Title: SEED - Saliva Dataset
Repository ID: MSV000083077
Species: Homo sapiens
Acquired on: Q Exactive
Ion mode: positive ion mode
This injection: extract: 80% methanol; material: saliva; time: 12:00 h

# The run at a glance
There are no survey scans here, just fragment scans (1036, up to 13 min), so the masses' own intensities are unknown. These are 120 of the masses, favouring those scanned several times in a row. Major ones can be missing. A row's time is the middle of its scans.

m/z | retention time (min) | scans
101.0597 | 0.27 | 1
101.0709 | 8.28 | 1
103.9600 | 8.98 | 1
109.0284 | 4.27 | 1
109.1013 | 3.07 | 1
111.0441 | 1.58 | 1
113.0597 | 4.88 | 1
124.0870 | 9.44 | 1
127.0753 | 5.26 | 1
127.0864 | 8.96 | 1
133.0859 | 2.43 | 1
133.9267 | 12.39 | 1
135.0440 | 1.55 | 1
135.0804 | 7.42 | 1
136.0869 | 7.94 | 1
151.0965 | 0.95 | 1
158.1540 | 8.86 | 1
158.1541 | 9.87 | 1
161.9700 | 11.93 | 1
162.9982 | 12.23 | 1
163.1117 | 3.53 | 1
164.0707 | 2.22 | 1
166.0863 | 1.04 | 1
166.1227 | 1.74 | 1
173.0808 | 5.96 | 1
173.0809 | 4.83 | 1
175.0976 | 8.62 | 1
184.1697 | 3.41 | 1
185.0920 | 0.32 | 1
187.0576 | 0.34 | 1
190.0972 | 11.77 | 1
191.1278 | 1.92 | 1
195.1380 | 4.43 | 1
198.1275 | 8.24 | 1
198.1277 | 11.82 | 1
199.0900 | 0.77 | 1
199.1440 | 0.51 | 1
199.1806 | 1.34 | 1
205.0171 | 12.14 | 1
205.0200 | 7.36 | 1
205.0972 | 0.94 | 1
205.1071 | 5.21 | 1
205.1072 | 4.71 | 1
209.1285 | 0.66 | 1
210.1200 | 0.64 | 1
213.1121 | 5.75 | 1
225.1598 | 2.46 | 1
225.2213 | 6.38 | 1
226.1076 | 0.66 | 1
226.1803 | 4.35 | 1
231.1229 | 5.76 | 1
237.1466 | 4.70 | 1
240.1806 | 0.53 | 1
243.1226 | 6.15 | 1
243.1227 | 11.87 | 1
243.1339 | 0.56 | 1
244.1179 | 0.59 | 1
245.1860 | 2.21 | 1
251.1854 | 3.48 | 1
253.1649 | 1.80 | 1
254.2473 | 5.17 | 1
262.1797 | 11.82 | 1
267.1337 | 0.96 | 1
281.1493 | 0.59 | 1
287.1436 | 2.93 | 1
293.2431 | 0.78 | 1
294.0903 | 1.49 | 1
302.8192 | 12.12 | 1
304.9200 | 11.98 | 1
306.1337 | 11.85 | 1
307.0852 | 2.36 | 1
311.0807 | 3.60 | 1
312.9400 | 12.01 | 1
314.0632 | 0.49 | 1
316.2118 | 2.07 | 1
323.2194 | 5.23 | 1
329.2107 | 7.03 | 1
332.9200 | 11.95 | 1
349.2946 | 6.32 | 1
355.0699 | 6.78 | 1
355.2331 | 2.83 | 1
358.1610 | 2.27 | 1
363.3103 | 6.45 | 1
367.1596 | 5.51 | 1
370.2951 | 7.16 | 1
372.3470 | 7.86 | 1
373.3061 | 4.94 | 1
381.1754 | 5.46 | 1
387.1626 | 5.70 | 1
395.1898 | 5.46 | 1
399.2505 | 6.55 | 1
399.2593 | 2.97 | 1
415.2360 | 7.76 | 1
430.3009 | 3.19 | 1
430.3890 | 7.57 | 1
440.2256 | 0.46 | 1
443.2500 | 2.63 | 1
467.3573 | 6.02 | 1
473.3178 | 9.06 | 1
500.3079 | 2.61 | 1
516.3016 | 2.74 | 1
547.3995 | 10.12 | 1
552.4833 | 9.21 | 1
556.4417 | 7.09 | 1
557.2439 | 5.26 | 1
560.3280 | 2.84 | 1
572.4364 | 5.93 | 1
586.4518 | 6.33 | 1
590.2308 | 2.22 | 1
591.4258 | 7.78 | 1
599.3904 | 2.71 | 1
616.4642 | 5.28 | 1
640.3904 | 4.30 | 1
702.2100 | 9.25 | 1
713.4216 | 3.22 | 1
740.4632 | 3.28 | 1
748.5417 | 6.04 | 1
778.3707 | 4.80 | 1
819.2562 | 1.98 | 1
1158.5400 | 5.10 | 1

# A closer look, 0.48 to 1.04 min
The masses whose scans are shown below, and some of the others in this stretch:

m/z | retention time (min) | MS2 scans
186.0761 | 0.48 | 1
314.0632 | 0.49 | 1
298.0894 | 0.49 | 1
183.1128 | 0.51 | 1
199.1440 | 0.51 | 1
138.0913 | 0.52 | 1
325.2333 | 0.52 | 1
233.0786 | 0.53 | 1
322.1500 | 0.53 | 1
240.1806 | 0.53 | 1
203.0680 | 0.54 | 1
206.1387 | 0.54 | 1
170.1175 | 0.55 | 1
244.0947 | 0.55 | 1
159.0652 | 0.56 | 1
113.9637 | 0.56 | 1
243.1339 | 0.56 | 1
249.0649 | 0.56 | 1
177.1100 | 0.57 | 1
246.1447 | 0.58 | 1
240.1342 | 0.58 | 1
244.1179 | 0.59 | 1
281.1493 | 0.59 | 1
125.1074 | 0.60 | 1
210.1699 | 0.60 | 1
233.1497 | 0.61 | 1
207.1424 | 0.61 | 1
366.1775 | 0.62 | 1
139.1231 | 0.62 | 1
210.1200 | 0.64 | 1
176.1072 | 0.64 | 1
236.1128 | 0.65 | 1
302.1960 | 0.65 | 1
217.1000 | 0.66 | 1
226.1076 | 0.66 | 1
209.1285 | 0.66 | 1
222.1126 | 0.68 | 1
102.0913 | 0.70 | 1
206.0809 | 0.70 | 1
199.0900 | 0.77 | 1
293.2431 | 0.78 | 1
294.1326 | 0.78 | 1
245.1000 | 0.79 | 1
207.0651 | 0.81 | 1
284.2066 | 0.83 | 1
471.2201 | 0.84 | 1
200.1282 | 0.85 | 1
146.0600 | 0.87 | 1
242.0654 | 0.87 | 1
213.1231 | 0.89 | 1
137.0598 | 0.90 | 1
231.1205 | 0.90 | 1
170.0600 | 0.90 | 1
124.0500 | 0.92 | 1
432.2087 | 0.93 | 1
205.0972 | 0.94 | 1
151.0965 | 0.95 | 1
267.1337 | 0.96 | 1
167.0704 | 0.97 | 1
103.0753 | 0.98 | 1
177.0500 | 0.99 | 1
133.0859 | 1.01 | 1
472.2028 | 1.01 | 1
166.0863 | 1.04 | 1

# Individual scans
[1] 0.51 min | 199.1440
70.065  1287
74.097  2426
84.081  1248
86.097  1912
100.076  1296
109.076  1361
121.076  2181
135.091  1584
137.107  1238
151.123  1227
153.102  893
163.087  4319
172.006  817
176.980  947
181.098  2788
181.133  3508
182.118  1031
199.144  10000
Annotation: Ion formula probably C10H19N2O2+. (p = 0.84).
Fragment ions: 70.065: C4H8N+; 74.097: C4H12N+; 84.081: C5H10N+; 86.097: C5H12N+; 100.076: C5H10NO+ (C5H9NO lost); 109.076: C6H9N2+ (C4H10O2 lost); 121.076: C7H9N2+; 135.091: C8H11N2+; 137.107: C8H13N2+ (C2H6O2 lost); 151.123: C9H15N2+ (CH4O2 lost); 153.102: C8H13N2O+ (C2H6O lost); 181.133: C10H17N2O+ (H2O lost); 182.118: C10H16NO2+ (NH3 lost); 199.144: C10H19N2O2+ precursor

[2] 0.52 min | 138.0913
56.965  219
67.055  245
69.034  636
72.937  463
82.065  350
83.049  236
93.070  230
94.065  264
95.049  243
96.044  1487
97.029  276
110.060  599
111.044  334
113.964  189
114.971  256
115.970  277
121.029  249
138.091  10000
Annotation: Ion formula C8H12NO+; adduct and structure open. (p = 0.96).
Fragment ions: 67.055: C5H7+ (C3H5NO lost); 69.034: C4H5O+ (C4H7N lost); 82.065: C5H8N+ (C3H4O lost); 83.049: C5H7O+ (C3H5N lost); 93.070: C7H9+ (CH3NO lost); 94.065: C6H8N+ (C2H4O lost); 95.049: C6H7O+ (C2H5N lost); 96.044: C5H6NO+ (C3H6 lost); 110.060: C6H8NO+ (C2H4 lost); 138.091: C8H12NO+ precursor

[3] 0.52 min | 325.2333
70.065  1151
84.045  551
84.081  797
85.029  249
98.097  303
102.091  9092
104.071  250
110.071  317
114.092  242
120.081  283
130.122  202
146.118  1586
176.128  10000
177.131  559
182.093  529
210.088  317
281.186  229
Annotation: Tentative formulas, best first: C14H33N2O6+, score 0.08. Low-mass fragments fit 146.118 C7H16NO2+, 102.091 C5H12NO+, 84.081 C5H10N+, 84.045 C4H6NO+, 70.065 C4H8N+.

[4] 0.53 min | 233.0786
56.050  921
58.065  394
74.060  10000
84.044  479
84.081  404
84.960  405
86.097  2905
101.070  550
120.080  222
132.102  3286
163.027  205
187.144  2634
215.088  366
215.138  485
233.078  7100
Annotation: Low-mass fragments fit 86.097 C5H12N+, 74.060 C3H8NO+, 56.050 C3H6N+.

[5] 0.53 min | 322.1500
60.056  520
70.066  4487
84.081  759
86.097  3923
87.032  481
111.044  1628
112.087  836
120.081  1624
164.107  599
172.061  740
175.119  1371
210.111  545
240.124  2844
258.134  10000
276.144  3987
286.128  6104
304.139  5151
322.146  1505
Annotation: Ion C13H24NO8+, likely [M+H]+ of C13H23NO8; structure open. (p = 0.96). Likely class: Carboxylic acids and derivatives.
Fragment ions: 70.066: C4H8N+; 84.081: C5H10N+; 86.097: C5H12N+; 111.044: C6H7O2+; 120.081: C8H10N+; 164.107: C10H14NO+; 172.061: C7H10NO4+; 240.124: C12H18NO4+; 258.134: C12H20NO5+ (CH2O2 + H2O lost); 276.144: C12H22NO6+ (CH2O2 lost); 286.128: C13H20NO6+ (2 H2O lost); 304.139: C13H22NO7+ (H2O lost); 322.146: C13H24NO8+ precursor

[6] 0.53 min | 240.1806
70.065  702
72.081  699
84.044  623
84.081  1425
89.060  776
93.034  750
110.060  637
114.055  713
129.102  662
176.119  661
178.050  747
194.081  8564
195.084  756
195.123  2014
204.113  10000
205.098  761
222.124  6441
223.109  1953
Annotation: Ion formula C10H26NO5+; adduct and structure open. A better scan would help confirm this.

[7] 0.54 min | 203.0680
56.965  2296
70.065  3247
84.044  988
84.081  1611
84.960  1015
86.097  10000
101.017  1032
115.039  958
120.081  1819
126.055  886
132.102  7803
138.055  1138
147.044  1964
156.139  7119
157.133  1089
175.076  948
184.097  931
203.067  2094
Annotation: Low-mass fragments fit 138.055 C7H8NO2+, 126.055 C6H8NO2+, 115.039 C5H7O3+, 86.097 C5H12N+, 84.081 C5H10N+, 84.044 C4H6NO+, 70.065 C4H8N+.

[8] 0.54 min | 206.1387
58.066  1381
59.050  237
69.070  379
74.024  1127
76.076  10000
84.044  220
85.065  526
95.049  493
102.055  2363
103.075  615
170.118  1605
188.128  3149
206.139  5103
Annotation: [M+H]+ of Dexpanthenol (C9H19NO4); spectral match. CC(C)(CO)C(O)C(=O)NCCCO No standard was run, so an isomer is possible.
Fragment ions: 58.066: C3H8N+; 59.050: C3H7O+; 69.070: C5H9+; 74.024: C2H4NO2+; 76.076: C3H10NO+; 84.044: C4H6NO+; 85.065: C5H9O+; 95.049: C6H7O+; 102.055: C4H8NO2+ (*C(=O)NCCCO); 103.075: C5H11O2+ (*C(O)C(C)(C)CO); 170.118: C9H16NO2+ (2 H2O lost); 188.128: C9H18NO3+ (H2O lost); 206.139: C9H20NO4+ precursor

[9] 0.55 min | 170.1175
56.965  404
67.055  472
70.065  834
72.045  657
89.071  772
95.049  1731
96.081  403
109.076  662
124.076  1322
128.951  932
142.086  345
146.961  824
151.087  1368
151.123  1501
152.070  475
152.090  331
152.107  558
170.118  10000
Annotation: Ion formula C9H16NO2+; adduct and structure open. May be an in-source fragment.

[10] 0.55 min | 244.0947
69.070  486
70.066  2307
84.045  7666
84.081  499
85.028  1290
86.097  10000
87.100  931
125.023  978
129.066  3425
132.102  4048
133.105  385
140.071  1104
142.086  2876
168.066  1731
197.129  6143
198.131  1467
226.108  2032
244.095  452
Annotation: Elutes with scan 8, and together they fit one molecule, C9H19NO4, as [M+H]+ there and [M+K]+ here. Without that clue: Ion formula probably C12H15NNaO3+. This ion alone may not settle the call. (p = 0.65).
Fragment ions: 69.070: C5H9+; 70.066: C4H8N+; 84.045: C4H6NO+; 84.081: C5H10N+; 85.028: C4H5O2+; 86.097: C5H12N+; 125.023: C6H5O3+; 140.071: C7H10NO2+; 142.086: C7H12NO2+; 168.066: C8H10NO3+ (C4H5Na lost); 244.095: C12H15NNaO3+ precursor

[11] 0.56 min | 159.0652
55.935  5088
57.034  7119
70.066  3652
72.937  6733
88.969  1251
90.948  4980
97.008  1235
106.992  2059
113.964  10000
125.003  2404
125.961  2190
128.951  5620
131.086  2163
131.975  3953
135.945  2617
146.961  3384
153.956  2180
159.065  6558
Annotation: Low-mass fragments fit 57.034 C3H5O+.

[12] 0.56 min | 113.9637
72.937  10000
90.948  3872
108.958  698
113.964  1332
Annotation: Likely iron adduct ion: FeC2H4NO+. (p = 0.97)

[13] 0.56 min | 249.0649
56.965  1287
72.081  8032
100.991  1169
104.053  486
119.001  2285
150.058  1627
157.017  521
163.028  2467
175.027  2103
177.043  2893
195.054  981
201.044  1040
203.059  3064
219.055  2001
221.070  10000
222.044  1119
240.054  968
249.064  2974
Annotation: Likely calcium adduct ion: CaC8H17O6+. (p = 0.88)

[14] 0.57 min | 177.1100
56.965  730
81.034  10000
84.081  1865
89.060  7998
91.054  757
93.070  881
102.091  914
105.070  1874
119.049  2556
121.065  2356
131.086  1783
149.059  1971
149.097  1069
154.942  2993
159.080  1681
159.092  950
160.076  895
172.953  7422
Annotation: Ion formula probably C11H14NO+. What was isolated is the M+1 isotope of that ion. (p = 0.55)

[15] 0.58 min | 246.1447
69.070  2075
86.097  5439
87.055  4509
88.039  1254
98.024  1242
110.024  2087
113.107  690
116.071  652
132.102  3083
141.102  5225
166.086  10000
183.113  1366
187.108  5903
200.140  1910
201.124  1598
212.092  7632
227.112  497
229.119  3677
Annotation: [M+H]+ of C10H19N3O4; a weak lead is Asn-Leu, CC(C)CC(NC(=O)C(N)CC(N)=O)C(=O)O or something close to it. (p = 0.52). Likely class: Carboxylic acids and derivatives.
Ranked candidates for C10H19N3O4 [M+H]+: Asn-Leu, CC(C)CC(NC(=O)C(N)CC(N)=O)C(=O)O, p=0.40; Asparaginyl-Isoleucine, CCC(C)C(NC(=O)C(N)CC(N)=O)C(=O)O, p=0.05; other, p=0.55
Fragment ions: 69.070: C5H9+; 86.097: C5H12N+; 87.055: C3H7N2O+; 88.039: C3H6NO2+; 98.024: C4H4NO2+; 110.024: C5H4NO2+; 113.107: C6H13N2+; 116.071: C5H10NO2+; 132.102: C6H14NO2+; 141.102: C7H13N2O+; 166.086: C9H12NO2+; 183.113: C9H15N2O2+ (CH5NO2 lost); 187.108: C8H15N2O3+ (C2H5NO lost); 200.140: C9H18N3O2+ (CH2O2 lost); 201.124: C9H17N2O3+ (CH3NO lost); 229.119: C10H17N2O4+ (NH3 lost)

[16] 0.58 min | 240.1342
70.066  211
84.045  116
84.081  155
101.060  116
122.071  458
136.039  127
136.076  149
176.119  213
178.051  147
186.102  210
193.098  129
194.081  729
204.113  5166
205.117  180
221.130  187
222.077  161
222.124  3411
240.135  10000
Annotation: Ion C11H18N3O3+, likely [M+H]+ of C11H17N3O3; structure open. (p = 0.94).
Fragment ions: 70.066: C4H8N+; 122.071: C6H8N3+; 176.119: C10H14N3+ (CH2O2 + H2O lost); 186.102: C11H12N3+ (3 H2O lost); 194.081: C10H12NO3+ (CH6N2 lost); 204.113: C11H14N3O+ (2 H2O lost); 222.124: C11H16N3O2+ (H2O lost); 240.135: C11H18N3O3+ precursor

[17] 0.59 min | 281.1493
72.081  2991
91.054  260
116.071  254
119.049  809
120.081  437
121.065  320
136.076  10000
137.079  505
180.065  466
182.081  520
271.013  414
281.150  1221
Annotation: [M+H]+ of C14H20N2O4; a weak lead is Val-Tyr, CC(C)C(N)C(=O)NC(Cc1ccc(O)cc1)C(=O)O or something close to it. (p = 0.69). Likely class: Carboxylic acids and derivatives.
Ranked candidates for C14H20N2O4 [M+H]+: Val-Tyr, CC(C)C(N)C(=O)NC(Cc1ccc(O)cc1)C(=O)O, p=0.22; Tyrosyl-Valine, CC(C)C(NC(=O)C(N)Cc1ccc(O)cc1)C(=O)O, p=0.05; other, p=0.73
Fragment ions: 72.081: C4H10N+; 119.049: C8H7O+; 120.081: C8H10N+; 136.076: C8H10NO+; 180.065: C9H10NO3+; 182.081: C9H12NO3+ (C5H9NO lost); 281.150: C14H21N2O4+ precursor

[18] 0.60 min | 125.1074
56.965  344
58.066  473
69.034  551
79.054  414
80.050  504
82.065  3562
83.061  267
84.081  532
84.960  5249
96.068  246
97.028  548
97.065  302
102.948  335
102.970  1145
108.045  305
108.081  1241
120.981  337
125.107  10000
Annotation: Ion formula C7H13N2+; adduct and structure open.

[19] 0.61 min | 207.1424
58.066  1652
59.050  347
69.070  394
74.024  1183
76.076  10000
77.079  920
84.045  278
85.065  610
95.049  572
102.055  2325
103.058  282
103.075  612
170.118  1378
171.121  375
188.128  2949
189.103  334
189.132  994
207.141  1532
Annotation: Likely Dexpanthenol, CC(C)(CO)C(O)C(=O)NCCCO (C9H19NO4, [M+H]+). (p = 0.79) Likely class: Fatty Acyls. What was isolated is the M+1 isotope of that ion.

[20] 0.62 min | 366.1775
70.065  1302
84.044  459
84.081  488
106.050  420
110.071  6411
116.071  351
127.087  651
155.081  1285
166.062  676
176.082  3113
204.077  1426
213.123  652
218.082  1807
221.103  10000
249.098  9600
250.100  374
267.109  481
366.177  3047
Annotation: Ion formula C16H24N5O5+; adduct and structure open. (p = 0.98). Likely class: Polypeptides.
Ranked candidates: CC(C)C(NC(=O)C(Cc1cnc[nH]1)NC(=O)C(N)CCC(=O)O)C(=O)O as [M+H-H2O]+, p=0.14; CC(C)C(NC(=O)C(Cc1cnc[nH]1)NC(=O)C1CCC(=O)N1)C(=O)O as [M+H]+ (in silico), p=0.12; other, p=0.74
Fragment ions: 70.065: C4H8N+; 84.044: C4H6NO+; 84.081: C5H10N+; 106.050: C3H8NO3+; 110.071: C5H8N3+; 127.087: C6H11N2O+; 155.081: C7H11N2O2+; 166.062: C7H8N3O2+; 176.082: C9H10N3O+; 204.077: C10H10N3O2+; 213.123: C10H17N2O3+; 218.082: C12H12NO3+; 221.103: C10H13N4O2+; 249.098: C11H13N4O3+; 267.109: C11H15N4O4+ (C5H9NO lost); 366.177: C16H24N5O5+ precursor

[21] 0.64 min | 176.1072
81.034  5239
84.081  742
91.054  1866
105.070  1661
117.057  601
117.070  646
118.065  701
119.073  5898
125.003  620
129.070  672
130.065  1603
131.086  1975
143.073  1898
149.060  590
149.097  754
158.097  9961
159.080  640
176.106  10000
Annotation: Ion formula C11H14NO+; adduct and structure open. May be an in-source fragment. (p = 1.00).
Fragment ions: 81.034: C5H5O+ (C6H9N lost); 84.081: C5H10N+ (C6H4O lost); 91.054: C7H7+ (C4H7NO lost); 105.070: C8H9+ (C3H5NO lost); 117.070: C9H9+ (C2H5NO lost); 118.065: C8H8N+ (C3H6O lost); 119.073: C8H9N+•; 129.070: C10H9+ (CH5NO lost); 130.065: C9H8N+ (C2H6O lost); 131.086: C10H11+ (CH3NO lost); 143.073: C10H9N+•; 149.097: C10H13O+ (HCN lost); 158.097: C11H12N+ (H2O lost); 159.080: C11H11O+ (NH3 lost); 176.106: C11H14NO+ precursor

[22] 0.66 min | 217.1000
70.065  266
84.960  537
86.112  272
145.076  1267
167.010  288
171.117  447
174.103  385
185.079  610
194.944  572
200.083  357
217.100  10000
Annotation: Low-mass fragments fit 70.065 C4H8N+.

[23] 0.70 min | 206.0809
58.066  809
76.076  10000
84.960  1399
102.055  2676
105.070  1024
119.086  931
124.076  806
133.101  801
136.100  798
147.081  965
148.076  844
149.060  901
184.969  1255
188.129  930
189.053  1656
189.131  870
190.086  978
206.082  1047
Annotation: Ion formula probably C11H12NO3+.

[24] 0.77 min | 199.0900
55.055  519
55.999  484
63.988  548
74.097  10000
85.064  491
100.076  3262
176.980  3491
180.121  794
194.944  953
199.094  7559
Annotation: Low-mass fragments fit 100.076 C5H10NO+, 74.097 C4H12N+, 55.055 C4H7+.

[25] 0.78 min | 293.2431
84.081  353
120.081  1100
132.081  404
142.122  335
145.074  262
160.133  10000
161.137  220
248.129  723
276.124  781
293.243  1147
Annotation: Best structure, with high confidence: Edetol, CC(O)CN(CCN(CC(C)O)CC(C)O)CC(C)O (C14H32N2O4, [M+H]+). (p = 0.91). Likely class: Organonitrogen compounds.
Ranked candidates for C14H32N2O4 [M+H]+: Edetol, CC(O)CN(CCN(CC(C)O)CC(C)O)CC(C)O, p=0.91; other, p=0.09
Fragment ions: 120.081: C8H10N+; 132.081: C9H10N+; 160.133: C8H18NO2+ (*CCN(CC(C)O)CC(C)O); 293.243: C14H33N2O4+ precursor

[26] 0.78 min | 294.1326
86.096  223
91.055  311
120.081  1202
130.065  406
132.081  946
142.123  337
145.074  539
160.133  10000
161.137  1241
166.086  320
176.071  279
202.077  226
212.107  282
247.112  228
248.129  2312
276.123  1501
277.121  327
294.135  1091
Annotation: Ion formula probably C15H20NO5+. A better scan would help confirm this.

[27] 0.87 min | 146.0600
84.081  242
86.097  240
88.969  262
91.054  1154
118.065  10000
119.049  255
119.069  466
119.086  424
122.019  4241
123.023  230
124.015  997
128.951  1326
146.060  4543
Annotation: Ion formula C9H8NO+; adduct and structure open. (p = 1.00). Likely class: Indoles and derivatives.
Fragment ions: 91.054: C7H7+ (C2HNO lost); 118.065: C8H8N+ (CO lost); 146.060: C9H8NO+ precursor

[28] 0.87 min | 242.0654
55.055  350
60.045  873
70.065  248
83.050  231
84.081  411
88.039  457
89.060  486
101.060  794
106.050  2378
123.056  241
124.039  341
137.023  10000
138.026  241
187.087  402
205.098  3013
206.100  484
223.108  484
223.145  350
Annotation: Ion C10H12NO6+, likely [M+H]+ of C10H11NO6; structure open. (p = 0.95). Likely class: Carboxylic acids and derivatives.
Ranked candidates for C10H11NO6 [M+H]+: N-(2,3-Dihydroxybenzoyl)-serine, O=C(NC(CO)C(=O)O)c1cccc(O)c1O, p=0.52; 2-[(2,4-dihydroxybenzoyl)amino]-3-hydroxypropanoic acid, O=C(NC(CO)C(=O)O)c1ccc(O)cc1O, p=0.14; 2-[(2,6-dihydroxybenzoyl)amino]-3-hydroxypropanoic acid, O=C(NC(CO)C(=O)O)c1c(O)cccc1O, p=0.07; other, p=0.27
Fragment ions: 60.045: C2H6NO+; 88.039: C3H6NO2+; 89.060: C4H9O2+; 101.060: C5H9O2+; 106.050: C3H8NO3+; 137.023: C7H5O3+

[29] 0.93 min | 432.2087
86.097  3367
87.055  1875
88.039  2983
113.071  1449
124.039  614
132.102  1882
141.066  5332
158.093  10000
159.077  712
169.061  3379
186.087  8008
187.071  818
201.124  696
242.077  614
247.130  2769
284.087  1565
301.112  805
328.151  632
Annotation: Ion C17H30N5O8+, likely [M+H]+ of C17H29N5O8; structure open. (p = 1.00). Likely class: Polypeptides.
Ranked candidates for C17H29N5O8 [M+H]+: CC(C)CC(NC(=O)C(CC(=O)O)NC(=O)C(C)NC(=O)C(N)CC(N)=O)C(=O)O (in silico), p=0.07; CCC(C)C(NC(=O)C(CC(=O)O)NC(=O)C(C)NC(=O)C(N)CC(N)=O)C(=O)O (in silico), p=0.03; other, p=0.90
Fragment ions: 86.097: C5H12N+; 87.055: C3H7N2O+; 88.039: C3H6NO2+; 113.071: C5H9N2O+; 124.039: C6H6NO2+; 132.102: C6H14NO2+; 141.066: C6H9N2O2+; 158.093: C6H12N3O2+; 159.077: C6H11N2O3+; 169.061: C7H9N2O3+; 186.087: C7H12N3O3+; 187.071: C7H11N2O4+; 201.124: C9H17N2O3+; 242.077: C9H12N3O5+; 247.130: C10H19N2O5+; 284.087: C11H14N3O6+; 328.151: C14H22N3O6+

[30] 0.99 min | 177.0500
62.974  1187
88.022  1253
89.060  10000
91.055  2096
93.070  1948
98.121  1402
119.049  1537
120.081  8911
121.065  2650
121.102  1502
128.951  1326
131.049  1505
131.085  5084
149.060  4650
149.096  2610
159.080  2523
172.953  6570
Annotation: Low-mass fragments fit 91.055 C7H7+.

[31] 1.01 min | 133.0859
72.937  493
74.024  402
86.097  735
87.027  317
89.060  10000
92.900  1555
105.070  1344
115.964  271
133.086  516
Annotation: [M+H]+ of C6H12O3; a weak lead is Paraldehyde, CC1OC(C)OC(C)O1 or something close to it. (p = 0.51).
Ranked candidates for C6H12O3 [M+H]+: Paraldehyde, CC1OC(C)OC(C)O1, p=0.32; 9-Crown-3, C1COCCOCCO1, p=0.19; other, p=0.49
Fragment ions: 89.060: C4H9O2+ (C2H4O lost); 133.086: C6H13O3+ precursor

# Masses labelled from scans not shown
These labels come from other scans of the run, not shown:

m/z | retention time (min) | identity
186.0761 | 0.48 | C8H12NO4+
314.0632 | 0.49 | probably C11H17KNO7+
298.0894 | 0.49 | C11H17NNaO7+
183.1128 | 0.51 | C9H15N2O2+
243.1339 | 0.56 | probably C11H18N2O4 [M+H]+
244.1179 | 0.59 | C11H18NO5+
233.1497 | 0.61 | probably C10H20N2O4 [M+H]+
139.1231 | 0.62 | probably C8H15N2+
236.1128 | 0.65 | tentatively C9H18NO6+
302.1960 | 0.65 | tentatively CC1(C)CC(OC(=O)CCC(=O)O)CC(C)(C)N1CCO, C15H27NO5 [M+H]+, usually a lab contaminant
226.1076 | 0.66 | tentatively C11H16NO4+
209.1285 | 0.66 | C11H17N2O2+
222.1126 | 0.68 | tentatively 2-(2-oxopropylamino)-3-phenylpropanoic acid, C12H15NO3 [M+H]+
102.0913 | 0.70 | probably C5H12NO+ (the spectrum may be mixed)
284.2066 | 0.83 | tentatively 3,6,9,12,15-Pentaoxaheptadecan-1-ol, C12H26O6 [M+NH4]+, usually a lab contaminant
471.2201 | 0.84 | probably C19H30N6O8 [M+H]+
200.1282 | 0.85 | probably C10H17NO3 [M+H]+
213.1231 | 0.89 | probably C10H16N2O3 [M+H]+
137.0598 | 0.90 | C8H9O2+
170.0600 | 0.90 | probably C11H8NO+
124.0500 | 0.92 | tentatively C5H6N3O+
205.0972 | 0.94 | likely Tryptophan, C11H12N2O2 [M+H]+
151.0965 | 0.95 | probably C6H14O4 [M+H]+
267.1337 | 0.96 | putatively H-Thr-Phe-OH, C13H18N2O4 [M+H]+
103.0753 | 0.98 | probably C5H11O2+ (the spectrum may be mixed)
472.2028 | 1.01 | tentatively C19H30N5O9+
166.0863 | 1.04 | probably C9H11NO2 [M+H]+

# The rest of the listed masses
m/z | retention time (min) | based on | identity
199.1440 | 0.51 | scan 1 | tentatively C10H19N2O2+
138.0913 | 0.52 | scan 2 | C8H12NO+
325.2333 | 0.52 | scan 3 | unassigned
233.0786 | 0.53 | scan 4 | unassigned
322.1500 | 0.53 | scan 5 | probably C13H23NO8 [M+H]+
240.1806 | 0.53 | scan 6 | probably C10H26NO5+
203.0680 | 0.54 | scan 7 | unassigned
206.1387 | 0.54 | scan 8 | putatively Dexpanthenol, C9H19NO4 [M+H]+
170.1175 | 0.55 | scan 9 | probably C9H16NO2+
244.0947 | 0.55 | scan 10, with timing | tentatively C12H15NNaO3+, though it may just be [M+K]+ of the molecule that gives 206.1387 (putatively Dexpanthenol)
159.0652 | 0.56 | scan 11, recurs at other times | unassigned (perhaps background, or a peak's tail)
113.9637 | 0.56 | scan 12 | probably an iron adduct ion
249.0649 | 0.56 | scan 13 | probably a calcium adduct ion
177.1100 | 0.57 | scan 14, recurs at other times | perhaps an isotope peak of C11H14NO+ (perhaps background, or a peak's tail)
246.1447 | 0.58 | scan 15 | tentatively Asn-Leu or an isomer, C10H19N3O4 [M+H]+
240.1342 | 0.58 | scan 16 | probably C11H17N3O3 [M+H]+
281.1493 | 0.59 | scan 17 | tentatively Val-Tyr or an isomer, C14H20N2O4 [M+H]+
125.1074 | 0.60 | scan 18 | probably C7H13N2+
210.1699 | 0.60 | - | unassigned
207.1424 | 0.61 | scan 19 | perhaps an isotope peak of C9H20NO4+
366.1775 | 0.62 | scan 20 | C16H24N5O5+
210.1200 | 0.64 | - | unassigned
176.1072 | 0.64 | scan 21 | C11H14NO+
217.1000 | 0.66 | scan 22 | unassigned
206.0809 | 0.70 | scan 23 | tentatively C11H12NO3+
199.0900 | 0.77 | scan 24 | unassigned
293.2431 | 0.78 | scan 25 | Edetol, C14H32N2O4 [M+H]+, usually a lab contaminant
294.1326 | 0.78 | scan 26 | tentatively C15H20NO5+
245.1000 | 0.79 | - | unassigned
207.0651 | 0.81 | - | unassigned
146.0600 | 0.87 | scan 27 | C9H8NO+
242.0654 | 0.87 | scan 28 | probably C10H11NO6 [M+H]+
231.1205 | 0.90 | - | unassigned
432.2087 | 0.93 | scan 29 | probably C17H29N5O8 [M+H]+
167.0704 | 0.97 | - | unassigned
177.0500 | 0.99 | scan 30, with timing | probably [M+2Na-H]+ of the molecule that gives 133.0859 (tentatively Paraldehyde or an isomer)
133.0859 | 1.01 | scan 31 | tentatively Paraldehyde or an isomer, C6H12O3 [M+H]+

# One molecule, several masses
- At 1.01 min, 2 masses probably come from one molecule, tentatively Paraldehyde or an isomer (C6H12O3): 133.0859 [M+H]+ and 177.0500 [M+2Na-H]+.